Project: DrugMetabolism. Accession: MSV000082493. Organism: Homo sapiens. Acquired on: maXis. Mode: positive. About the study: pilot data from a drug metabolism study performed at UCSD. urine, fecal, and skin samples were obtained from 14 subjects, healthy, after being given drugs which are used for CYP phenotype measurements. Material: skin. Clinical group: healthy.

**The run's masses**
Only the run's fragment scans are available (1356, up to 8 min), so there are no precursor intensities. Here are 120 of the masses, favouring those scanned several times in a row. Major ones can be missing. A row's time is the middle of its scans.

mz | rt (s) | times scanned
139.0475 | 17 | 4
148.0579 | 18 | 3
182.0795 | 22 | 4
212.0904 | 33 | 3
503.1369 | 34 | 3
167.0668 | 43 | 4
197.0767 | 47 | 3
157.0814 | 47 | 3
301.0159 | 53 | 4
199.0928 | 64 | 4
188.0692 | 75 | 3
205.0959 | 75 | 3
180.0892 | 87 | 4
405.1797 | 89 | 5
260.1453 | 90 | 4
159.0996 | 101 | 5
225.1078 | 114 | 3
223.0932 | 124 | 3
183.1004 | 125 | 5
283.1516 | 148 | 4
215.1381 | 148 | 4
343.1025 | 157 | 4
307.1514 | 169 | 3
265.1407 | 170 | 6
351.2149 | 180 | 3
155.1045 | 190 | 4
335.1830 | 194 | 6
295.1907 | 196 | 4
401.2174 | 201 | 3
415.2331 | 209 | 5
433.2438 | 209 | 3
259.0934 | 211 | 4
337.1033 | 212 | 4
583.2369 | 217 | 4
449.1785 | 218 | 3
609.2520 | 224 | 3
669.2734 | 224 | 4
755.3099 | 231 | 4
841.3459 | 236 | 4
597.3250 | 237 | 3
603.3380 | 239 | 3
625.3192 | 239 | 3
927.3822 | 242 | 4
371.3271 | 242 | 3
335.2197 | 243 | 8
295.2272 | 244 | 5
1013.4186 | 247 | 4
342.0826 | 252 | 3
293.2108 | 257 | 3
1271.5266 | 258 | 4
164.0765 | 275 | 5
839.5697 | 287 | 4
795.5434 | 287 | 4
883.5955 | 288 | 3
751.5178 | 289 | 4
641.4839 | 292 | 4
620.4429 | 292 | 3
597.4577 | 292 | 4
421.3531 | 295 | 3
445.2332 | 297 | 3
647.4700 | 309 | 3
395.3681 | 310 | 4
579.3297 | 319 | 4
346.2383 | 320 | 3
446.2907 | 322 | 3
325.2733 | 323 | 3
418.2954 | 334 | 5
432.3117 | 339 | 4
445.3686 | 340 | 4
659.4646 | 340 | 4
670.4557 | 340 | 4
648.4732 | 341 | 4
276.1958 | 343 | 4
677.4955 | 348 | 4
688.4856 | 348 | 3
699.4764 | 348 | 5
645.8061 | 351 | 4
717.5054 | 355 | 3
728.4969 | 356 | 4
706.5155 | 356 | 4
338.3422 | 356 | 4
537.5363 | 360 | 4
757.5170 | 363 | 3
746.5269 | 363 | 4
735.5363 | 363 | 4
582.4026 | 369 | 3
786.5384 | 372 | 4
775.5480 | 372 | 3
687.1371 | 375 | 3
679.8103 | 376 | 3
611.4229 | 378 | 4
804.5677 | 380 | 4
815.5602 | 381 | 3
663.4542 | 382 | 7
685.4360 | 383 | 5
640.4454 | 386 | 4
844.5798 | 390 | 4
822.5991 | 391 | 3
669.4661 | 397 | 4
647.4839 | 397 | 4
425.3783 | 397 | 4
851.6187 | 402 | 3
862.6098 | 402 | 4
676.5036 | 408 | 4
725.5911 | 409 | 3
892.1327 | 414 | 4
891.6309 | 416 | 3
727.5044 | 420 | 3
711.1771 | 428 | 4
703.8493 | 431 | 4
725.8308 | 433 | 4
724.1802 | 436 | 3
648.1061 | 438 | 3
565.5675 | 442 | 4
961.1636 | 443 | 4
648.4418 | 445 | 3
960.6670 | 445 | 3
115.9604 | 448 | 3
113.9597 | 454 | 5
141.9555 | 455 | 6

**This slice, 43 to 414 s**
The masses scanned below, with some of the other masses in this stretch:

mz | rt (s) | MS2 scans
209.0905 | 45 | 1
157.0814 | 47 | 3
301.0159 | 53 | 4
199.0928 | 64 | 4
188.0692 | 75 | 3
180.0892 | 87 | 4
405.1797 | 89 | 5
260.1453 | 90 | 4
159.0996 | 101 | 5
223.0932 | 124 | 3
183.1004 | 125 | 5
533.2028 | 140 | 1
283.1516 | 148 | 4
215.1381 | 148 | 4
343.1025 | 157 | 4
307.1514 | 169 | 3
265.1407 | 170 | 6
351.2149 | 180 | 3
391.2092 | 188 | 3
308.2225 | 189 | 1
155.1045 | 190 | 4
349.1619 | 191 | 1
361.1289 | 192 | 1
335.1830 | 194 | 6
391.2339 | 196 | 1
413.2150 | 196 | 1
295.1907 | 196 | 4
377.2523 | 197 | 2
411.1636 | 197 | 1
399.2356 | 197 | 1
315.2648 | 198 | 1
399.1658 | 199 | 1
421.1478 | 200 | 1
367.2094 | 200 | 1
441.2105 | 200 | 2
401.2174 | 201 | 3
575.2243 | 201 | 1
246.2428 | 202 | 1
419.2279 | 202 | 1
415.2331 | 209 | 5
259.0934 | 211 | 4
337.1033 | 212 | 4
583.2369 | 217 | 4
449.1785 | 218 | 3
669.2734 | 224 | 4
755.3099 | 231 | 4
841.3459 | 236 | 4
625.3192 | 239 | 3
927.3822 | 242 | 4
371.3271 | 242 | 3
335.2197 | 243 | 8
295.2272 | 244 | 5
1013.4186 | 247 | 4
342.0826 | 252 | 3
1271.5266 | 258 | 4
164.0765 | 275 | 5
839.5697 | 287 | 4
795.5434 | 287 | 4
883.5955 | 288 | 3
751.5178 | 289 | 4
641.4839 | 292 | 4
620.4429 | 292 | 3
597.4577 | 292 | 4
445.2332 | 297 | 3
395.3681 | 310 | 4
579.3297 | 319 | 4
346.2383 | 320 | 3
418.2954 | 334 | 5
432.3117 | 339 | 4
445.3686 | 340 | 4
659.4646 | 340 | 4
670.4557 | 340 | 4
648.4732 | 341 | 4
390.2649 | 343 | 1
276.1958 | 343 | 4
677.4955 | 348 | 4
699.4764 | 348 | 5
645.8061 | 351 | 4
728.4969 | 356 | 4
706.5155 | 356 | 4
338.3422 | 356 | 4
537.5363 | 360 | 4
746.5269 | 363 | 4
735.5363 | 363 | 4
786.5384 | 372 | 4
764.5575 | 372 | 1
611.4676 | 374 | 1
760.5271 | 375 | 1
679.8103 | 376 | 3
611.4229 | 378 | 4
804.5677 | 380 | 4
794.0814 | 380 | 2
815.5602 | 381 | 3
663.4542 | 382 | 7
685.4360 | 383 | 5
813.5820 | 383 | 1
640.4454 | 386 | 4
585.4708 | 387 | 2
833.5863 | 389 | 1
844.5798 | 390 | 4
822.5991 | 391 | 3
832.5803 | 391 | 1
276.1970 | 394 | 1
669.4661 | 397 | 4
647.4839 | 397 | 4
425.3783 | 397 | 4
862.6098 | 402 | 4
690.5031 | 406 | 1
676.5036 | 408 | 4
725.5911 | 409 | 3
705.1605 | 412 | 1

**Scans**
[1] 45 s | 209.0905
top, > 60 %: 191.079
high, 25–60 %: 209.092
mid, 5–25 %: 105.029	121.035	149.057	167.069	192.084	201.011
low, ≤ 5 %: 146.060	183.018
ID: Best ion formula, uncertain: C10H13N2O3+. Estimated probability 0.65.
Annotated peaks: m/z 105.029 C2H5N2O3+ (loss of C8H8); m/z 146.060 C9H8NO+ (loss of CH5NO2); m/z 167.069 C9H11O3+ (loss of CH2N2); m/z 191.079 C10H11N2O2+ (loss of H2O); m/z 209.092 precursor

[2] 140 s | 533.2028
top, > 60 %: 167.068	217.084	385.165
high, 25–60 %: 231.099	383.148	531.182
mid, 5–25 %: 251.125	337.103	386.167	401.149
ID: Best ion formula, uncertain: C27H33O11+. Estimated probability 0.64.
Annotated peaks: m/z 167.068 C9H11O3+; m/z 217.084 C13H13O3+; m/z 231.099 C14H15O3+; m/z 251.125 C14H19O4+; m/z 337.103 C20H17O5+ (loss of C7H16O6); m/z 383.148 C22H23O6+ (loss of C5H10O5)

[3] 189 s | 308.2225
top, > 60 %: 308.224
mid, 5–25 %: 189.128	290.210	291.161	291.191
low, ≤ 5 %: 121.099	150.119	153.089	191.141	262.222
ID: Best ion formula, uncertain: C18H30NO3+.

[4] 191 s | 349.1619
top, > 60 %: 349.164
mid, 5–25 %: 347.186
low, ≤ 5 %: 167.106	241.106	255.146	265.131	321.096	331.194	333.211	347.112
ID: No formula scored well. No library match.

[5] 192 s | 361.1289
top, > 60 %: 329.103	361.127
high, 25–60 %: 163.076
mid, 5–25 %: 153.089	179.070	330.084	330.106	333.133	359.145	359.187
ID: Best ion formula, uncertain: C19H21O7+. Estimated probability 0.59.
Annotated peaks: m/z 153.089 C9H13O2+; m/z 163.076 C10H11O2+ (loss of C9H10O5); m/z 179.070 C10H11O3+ (loss of C9H10O4); m/z 329.103 C18H17O6+ (loss of CH4O); m/z 333.133 C18H21O6+ (loss of CO); m/z 361.127 precursor

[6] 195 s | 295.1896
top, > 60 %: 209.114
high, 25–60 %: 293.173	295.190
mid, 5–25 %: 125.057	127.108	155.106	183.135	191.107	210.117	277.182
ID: Best ion formula, uncertain: C17H27O4+. Estimated probability 0.61.
Annotated peaks: m/z 155.106 C9H15O2+ (loss of C8H12O2); m/z 191.107 C12H15O2+ (loss of C5H12O2); m/z 209.114 C12H17O3+ (loss of C5H10O); m/z 295.190 precursor

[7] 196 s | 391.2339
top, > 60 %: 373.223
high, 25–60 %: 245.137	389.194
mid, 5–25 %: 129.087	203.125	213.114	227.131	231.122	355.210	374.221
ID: Neutral losses: H2O to 373.223, 2 H2O to 355.210. No formula scored well. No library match.

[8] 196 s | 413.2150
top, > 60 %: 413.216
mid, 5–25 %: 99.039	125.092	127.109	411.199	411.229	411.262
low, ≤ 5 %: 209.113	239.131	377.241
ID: Ion formula C19H34NaO8+; adduct and structure open. Another ion of the same compound would help confirm this.

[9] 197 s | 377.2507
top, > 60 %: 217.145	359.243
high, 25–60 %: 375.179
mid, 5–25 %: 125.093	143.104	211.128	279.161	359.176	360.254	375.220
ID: Ion formula C19H37O7+; adduct and structure open. A better scan would help confirm this.

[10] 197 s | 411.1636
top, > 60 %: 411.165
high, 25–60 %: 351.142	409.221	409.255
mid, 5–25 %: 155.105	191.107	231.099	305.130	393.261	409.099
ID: Best ion formula, uncertain: C18H28NaO9+. A better scan would help confirm this.

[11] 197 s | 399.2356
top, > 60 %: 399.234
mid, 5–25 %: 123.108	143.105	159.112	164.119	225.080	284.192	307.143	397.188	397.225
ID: Ion formula C19H36NaO7+; adduct and structure open. Another ion of the same compound would help confirm this.

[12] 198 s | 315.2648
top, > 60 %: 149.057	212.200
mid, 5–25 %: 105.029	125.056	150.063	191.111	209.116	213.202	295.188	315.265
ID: Ion formula C17H35N2O3+; adduct and structure open. A better scan would help confirm this. Much of the strong signal is not assigned to this ion.

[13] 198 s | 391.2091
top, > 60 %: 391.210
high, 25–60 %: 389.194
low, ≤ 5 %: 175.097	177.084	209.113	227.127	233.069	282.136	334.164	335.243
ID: Best ion formula, uncertain: C20H32NaO6+.

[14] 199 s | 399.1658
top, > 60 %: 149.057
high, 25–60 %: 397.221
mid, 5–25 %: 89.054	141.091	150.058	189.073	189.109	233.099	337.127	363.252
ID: Ion formula C19H27O9+; adduct and structure open. A better scan would help confirm this. Much of the strong signal is not assigned to this ion.

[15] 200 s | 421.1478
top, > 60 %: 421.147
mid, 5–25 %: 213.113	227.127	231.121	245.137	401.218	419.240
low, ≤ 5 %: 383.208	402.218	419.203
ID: C19H26NaO9+; most likely C19H26O9 as [M+Na]+. No structure assigned. Another ion of the same compound would help confirm this. Estimated probability 0.86.
Annotated peaks: m/z 213.113 C11H17O4+; m/z 227.127 C12H19O4+ (loss of C7H7NaO5); m/z 421.147 precursor

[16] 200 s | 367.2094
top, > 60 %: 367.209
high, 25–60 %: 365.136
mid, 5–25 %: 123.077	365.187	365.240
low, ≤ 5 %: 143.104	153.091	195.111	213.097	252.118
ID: Best ion formula, uncertain: C18H32NaO6+. This spectrum alone may not be enough to confirm it.

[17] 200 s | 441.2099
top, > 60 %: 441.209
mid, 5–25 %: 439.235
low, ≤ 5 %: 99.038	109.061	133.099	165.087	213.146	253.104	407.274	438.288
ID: Ion formula C20H34NaO9+; adduct and structure open. A better scan would help confirm this.

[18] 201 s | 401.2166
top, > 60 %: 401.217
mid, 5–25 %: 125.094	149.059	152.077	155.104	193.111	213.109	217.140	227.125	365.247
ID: Best ion formula, uncertain: C20H33O8+. Another ion of the same compound would help confirm this.

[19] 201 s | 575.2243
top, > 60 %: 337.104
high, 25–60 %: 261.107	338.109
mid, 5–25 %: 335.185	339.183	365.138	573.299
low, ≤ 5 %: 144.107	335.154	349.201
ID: C31H36NaO9+; most likely C31H36O9 as [M+Na]+. No structure assigned. A better scan would help confirm this. Estimated probability 0.73.
Annotated peaks: m/z 261.107 C13H18NaO4+; m/z 335.185 C19H27O5+; m/z 349.201 C20H29O5+; m/z 365.138 C22H21O5+

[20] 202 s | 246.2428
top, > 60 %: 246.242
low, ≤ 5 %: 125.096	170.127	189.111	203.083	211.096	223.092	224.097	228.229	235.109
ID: Best ion formula, uncertain: C14H32NO2+. A better scan would help confirm this.

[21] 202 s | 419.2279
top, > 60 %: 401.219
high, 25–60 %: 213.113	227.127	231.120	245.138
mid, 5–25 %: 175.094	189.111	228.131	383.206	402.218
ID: Best ion formula, uncertain: C20H35O9+.
Annotated peaks: m/z 175.094 C8H15O4+; m/z 189.111 C9H17O4+; m/z 213.113 C11H17O4+; m/z 227.127 C12H19O4+ (loss of C8H16O5); m/z 231.120 C11H19O5+ (loss of C9H16O4); m/z 245.138 C12H21O5+ (loss of C8H14O4); m/z 383.206 C20H31O7+ (loss of 2 H2O); m/z 401.219 C20H33O8+ (loss of H2O)

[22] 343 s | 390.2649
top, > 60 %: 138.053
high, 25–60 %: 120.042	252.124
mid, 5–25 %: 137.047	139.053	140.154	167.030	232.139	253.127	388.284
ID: Ranked ion formulas (unconfirmed): C23H36NO4+, score 0.59. Assuming C23H36NO4+: peaks explained: 252.124 C13H18NO4+, 138.053 C7H8NO2+. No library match.

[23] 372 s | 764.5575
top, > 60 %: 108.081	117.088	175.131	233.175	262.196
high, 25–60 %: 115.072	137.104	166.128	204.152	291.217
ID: Tentatively the lipid HexCer 36:2;O3 (C42H79NO9, [M+Na]+). Another ion of the same compound would help confirm this. Estimated probability 0.64.
Annotated peaks: m/z 108.081 C7H10N+; m/z 175.131 C9H19O3+; m/z 233.175 C12H25O4+; m/z 291.217 C15H31O5+

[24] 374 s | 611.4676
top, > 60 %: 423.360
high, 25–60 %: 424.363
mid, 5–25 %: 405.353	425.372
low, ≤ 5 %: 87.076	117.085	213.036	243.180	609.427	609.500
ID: C39H63O5+; most likely C39H62O5 as [M+H]+. No structure assigned. A better scan would help confirm this. Estimated probability 0.81.
Annotated peaks: m/z 423.360 C30H47O+ (loss of C9H16O4); m/z 425.372 C30H49O+ (loss of C9H14O4)

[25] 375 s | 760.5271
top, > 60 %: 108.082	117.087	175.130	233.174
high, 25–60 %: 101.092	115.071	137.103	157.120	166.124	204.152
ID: Low-mass fragments fit 166.124 C10H16NO+, 108.082 C7H10N+. No formula scored well. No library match.

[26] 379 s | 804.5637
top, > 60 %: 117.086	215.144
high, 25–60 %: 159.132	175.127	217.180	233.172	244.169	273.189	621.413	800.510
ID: Best ion formula, uncertain: C45H79N3O7P+. Another ion of the same compound would help confirm this. Estimated probability 0.59.
Annotated peaks: m/z 215.144 C15H19O+; m/z 244.169 C16H22NO+

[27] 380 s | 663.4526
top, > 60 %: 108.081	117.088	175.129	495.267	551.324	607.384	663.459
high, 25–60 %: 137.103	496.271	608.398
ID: Neutral losses: C4H8 to 607.384. Low-mass fragments fit 108.081 C7H10N+. No formula scored well. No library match.

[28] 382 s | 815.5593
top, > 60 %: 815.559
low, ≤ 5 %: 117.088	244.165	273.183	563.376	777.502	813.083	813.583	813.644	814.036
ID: Best ion formula, uncertain: C46H81NaO8P+. Another ion of the same compound would help confirm this.

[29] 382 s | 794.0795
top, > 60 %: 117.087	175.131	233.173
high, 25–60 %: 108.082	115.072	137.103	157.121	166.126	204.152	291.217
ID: Low-mass fragments fit 108.082 C7H10N+. No formula scored well. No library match.

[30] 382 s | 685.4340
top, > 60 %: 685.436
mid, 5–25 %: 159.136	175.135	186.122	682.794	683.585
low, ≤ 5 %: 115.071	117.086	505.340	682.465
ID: Ion formula C42H63NaO4P+; adduct and structure open. Another ion of the same compound would help confirm this.

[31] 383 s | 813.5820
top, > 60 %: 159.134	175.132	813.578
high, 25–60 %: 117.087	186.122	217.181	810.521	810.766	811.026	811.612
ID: Best ion formula, uncertain: C47H83NaO7P+. Another ion of the same compound would help confirm this.

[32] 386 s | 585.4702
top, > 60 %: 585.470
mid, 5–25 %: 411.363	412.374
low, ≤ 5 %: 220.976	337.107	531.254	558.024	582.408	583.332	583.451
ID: Ion formula C32H66NaO7+; adduct and structure open. Another ion of the same compound would help confirm this.

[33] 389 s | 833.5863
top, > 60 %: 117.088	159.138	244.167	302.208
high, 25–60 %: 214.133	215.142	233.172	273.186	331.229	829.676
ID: Best ion formula, uncertain: C48H83NO8P+. The selected precursor is its M+1 isotope peak. Estimated probability 0.53.

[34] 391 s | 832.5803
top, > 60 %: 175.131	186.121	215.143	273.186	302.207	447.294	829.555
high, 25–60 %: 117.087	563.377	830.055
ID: Best ion formula, uncertain: C48H83NO8P+. A better scan would help confirm this.

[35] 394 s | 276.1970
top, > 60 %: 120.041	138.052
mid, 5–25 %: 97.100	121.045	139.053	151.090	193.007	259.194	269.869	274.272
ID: Ion formula C17H26NO2+; adduct and structure open. Much of the strong signal is not assigned to this ion.

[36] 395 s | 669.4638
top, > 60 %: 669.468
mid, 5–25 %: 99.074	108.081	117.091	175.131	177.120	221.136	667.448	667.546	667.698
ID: Low-mass fragments fit 108.081 C7H10N+. No formula scored well. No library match.

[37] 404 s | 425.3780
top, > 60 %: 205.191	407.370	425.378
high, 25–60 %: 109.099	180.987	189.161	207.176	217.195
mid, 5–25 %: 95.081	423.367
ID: Best ion formula, uncertain: C30H49O+. Much of the strong signal is not assigned to this ion.

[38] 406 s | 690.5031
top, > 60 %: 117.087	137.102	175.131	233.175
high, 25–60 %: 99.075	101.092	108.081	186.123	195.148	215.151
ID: Best ion formula, uncertain: C33H72NO13+. This spectrum alone may not be enough to confirm it. Much of the strong signal is not assigned to this ion.

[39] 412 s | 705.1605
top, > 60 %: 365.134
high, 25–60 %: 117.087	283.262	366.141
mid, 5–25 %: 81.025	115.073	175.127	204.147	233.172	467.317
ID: No formula scored well. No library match.

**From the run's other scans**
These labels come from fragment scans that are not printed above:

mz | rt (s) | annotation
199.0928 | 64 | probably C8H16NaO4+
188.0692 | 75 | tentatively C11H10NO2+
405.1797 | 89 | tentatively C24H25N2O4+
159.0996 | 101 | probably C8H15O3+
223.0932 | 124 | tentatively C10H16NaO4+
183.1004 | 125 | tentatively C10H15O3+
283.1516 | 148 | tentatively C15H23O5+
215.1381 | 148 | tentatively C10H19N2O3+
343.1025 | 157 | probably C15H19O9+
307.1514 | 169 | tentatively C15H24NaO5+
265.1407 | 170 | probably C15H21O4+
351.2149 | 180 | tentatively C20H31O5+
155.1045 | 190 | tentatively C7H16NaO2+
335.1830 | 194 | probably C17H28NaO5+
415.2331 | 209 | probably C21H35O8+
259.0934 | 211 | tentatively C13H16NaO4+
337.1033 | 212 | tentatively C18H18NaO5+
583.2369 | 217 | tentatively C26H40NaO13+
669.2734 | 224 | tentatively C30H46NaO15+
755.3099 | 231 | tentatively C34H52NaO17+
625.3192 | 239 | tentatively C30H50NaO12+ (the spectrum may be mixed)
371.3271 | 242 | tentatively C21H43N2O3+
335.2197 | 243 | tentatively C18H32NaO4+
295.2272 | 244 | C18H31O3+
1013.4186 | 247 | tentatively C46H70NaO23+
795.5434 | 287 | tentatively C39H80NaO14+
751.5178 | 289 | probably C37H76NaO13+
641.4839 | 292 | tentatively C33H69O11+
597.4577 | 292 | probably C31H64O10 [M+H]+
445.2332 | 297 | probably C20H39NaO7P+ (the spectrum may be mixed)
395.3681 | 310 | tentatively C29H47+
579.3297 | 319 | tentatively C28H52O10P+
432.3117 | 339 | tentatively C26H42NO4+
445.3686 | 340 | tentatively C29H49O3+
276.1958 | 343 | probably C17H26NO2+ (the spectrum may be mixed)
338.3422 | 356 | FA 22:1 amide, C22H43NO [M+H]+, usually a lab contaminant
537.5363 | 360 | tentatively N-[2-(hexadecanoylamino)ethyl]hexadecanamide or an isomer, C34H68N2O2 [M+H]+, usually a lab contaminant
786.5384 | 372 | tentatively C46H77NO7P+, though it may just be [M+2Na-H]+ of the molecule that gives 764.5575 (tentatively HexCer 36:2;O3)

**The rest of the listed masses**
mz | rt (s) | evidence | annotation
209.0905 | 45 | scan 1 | tentatively C10H13N2O3+
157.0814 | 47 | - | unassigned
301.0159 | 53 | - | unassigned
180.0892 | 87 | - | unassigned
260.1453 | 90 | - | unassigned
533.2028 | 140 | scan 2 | tentatively C27H33O11+
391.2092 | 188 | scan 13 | tentatively C20H32NaO6+
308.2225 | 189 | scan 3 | tentatively C18H30NO3+
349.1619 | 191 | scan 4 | unassigned
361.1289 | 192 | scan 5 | tentatively C19H21O7+
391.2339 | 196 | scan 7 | unassigned
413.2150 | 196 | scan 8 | probably C19H34NaO8+
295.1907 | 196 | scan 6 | tentatively C17H27O4+
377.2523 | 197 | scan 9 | probably C19H37O7+
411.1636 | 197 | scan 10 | tentatively C18H28NaO9+
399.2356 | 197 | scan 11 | probably C19H36NaO7+
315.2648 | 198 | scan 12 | probably C17H35N2O3+ (the spectrum may be mixed)
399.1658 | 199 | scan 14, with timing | probably [M+H]+ of the molecule that gives 421.1478 (C19H26O9)
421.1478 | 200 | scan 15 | probably C19H26O9 [M+Na]+
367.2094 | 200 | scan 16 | tentatively C18H32NaO6+
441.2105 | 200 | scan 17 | probably C20H34NaO9+
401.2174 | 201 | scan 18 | tentatively C20H33O8+
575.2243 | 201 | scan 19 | probably C31H36O9 [M+Na]+
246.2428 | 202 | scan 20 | tentatively C14H32NO2+
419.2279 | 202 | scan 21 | tentatively C20H35O9+
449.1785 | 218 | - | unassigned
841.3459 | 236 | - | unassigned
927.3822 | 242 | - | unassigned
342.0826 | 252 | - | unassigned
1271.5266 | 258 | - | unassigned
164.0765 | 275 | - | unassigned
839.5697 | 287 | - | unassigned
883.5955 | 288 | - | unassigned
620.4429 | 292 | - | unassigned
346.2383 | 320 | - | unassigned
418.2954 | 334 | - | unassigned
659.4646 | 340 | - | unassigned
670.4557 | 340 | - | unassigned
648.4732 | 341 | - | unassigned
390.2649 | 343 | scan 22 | unassigned
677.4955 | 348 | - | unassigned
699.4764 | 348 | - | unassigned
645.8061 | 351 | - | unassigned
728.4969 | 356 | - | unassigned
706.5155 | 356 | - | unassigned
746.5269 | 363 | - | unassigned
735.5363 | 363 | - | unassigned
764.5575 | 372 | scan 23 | tentatively HexCer 36:2;O3, C42H79NO9 [M+Na]+
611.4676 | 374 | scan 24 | probably C39H62O5 [M+H]+
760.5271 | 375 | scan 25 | unassigned
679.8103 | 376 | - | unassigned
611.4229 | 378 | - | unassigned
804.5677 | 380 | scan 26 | tentatively C45H79N3O7P+
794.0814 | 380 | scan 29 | unassigned
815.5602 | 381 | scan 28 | tentatively C46H81NaO8P+
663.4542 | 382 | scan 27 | unassigned
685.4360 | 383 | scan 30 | probably C42H63NaO4P+
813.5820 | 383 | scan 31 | tentatively C47H83NaO7P+
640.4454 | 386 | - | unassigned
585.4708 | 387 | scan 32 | probably C32H66NaO7+
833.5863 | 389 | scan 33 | perhaps an isotope peak of C48H83NO8P+
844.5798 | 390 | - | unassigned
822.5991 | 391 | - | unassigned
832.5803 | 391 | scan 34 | tentatively C48H83NO8P+
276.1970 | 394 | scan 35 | probably C17H26NO2+ (the spectrum may be mixed)
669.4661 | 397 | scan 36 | unassigned
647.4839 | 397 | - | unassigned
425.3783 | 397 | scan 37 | tentatively C30H49O+ (the spectrum may be mixed)
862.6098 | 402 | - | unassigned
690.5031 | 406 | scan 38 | tentatively C33H72NO13+ (the spectrum may be mixed)
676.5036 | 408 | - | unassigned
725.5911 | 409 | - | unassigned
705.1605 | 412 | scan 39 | unassigned

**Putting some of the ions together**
- At 200 s, 2 masses probably come from one molecule, C19H26O9: 421.1478 [M+Na]+ and 399.1658 [M+H]+.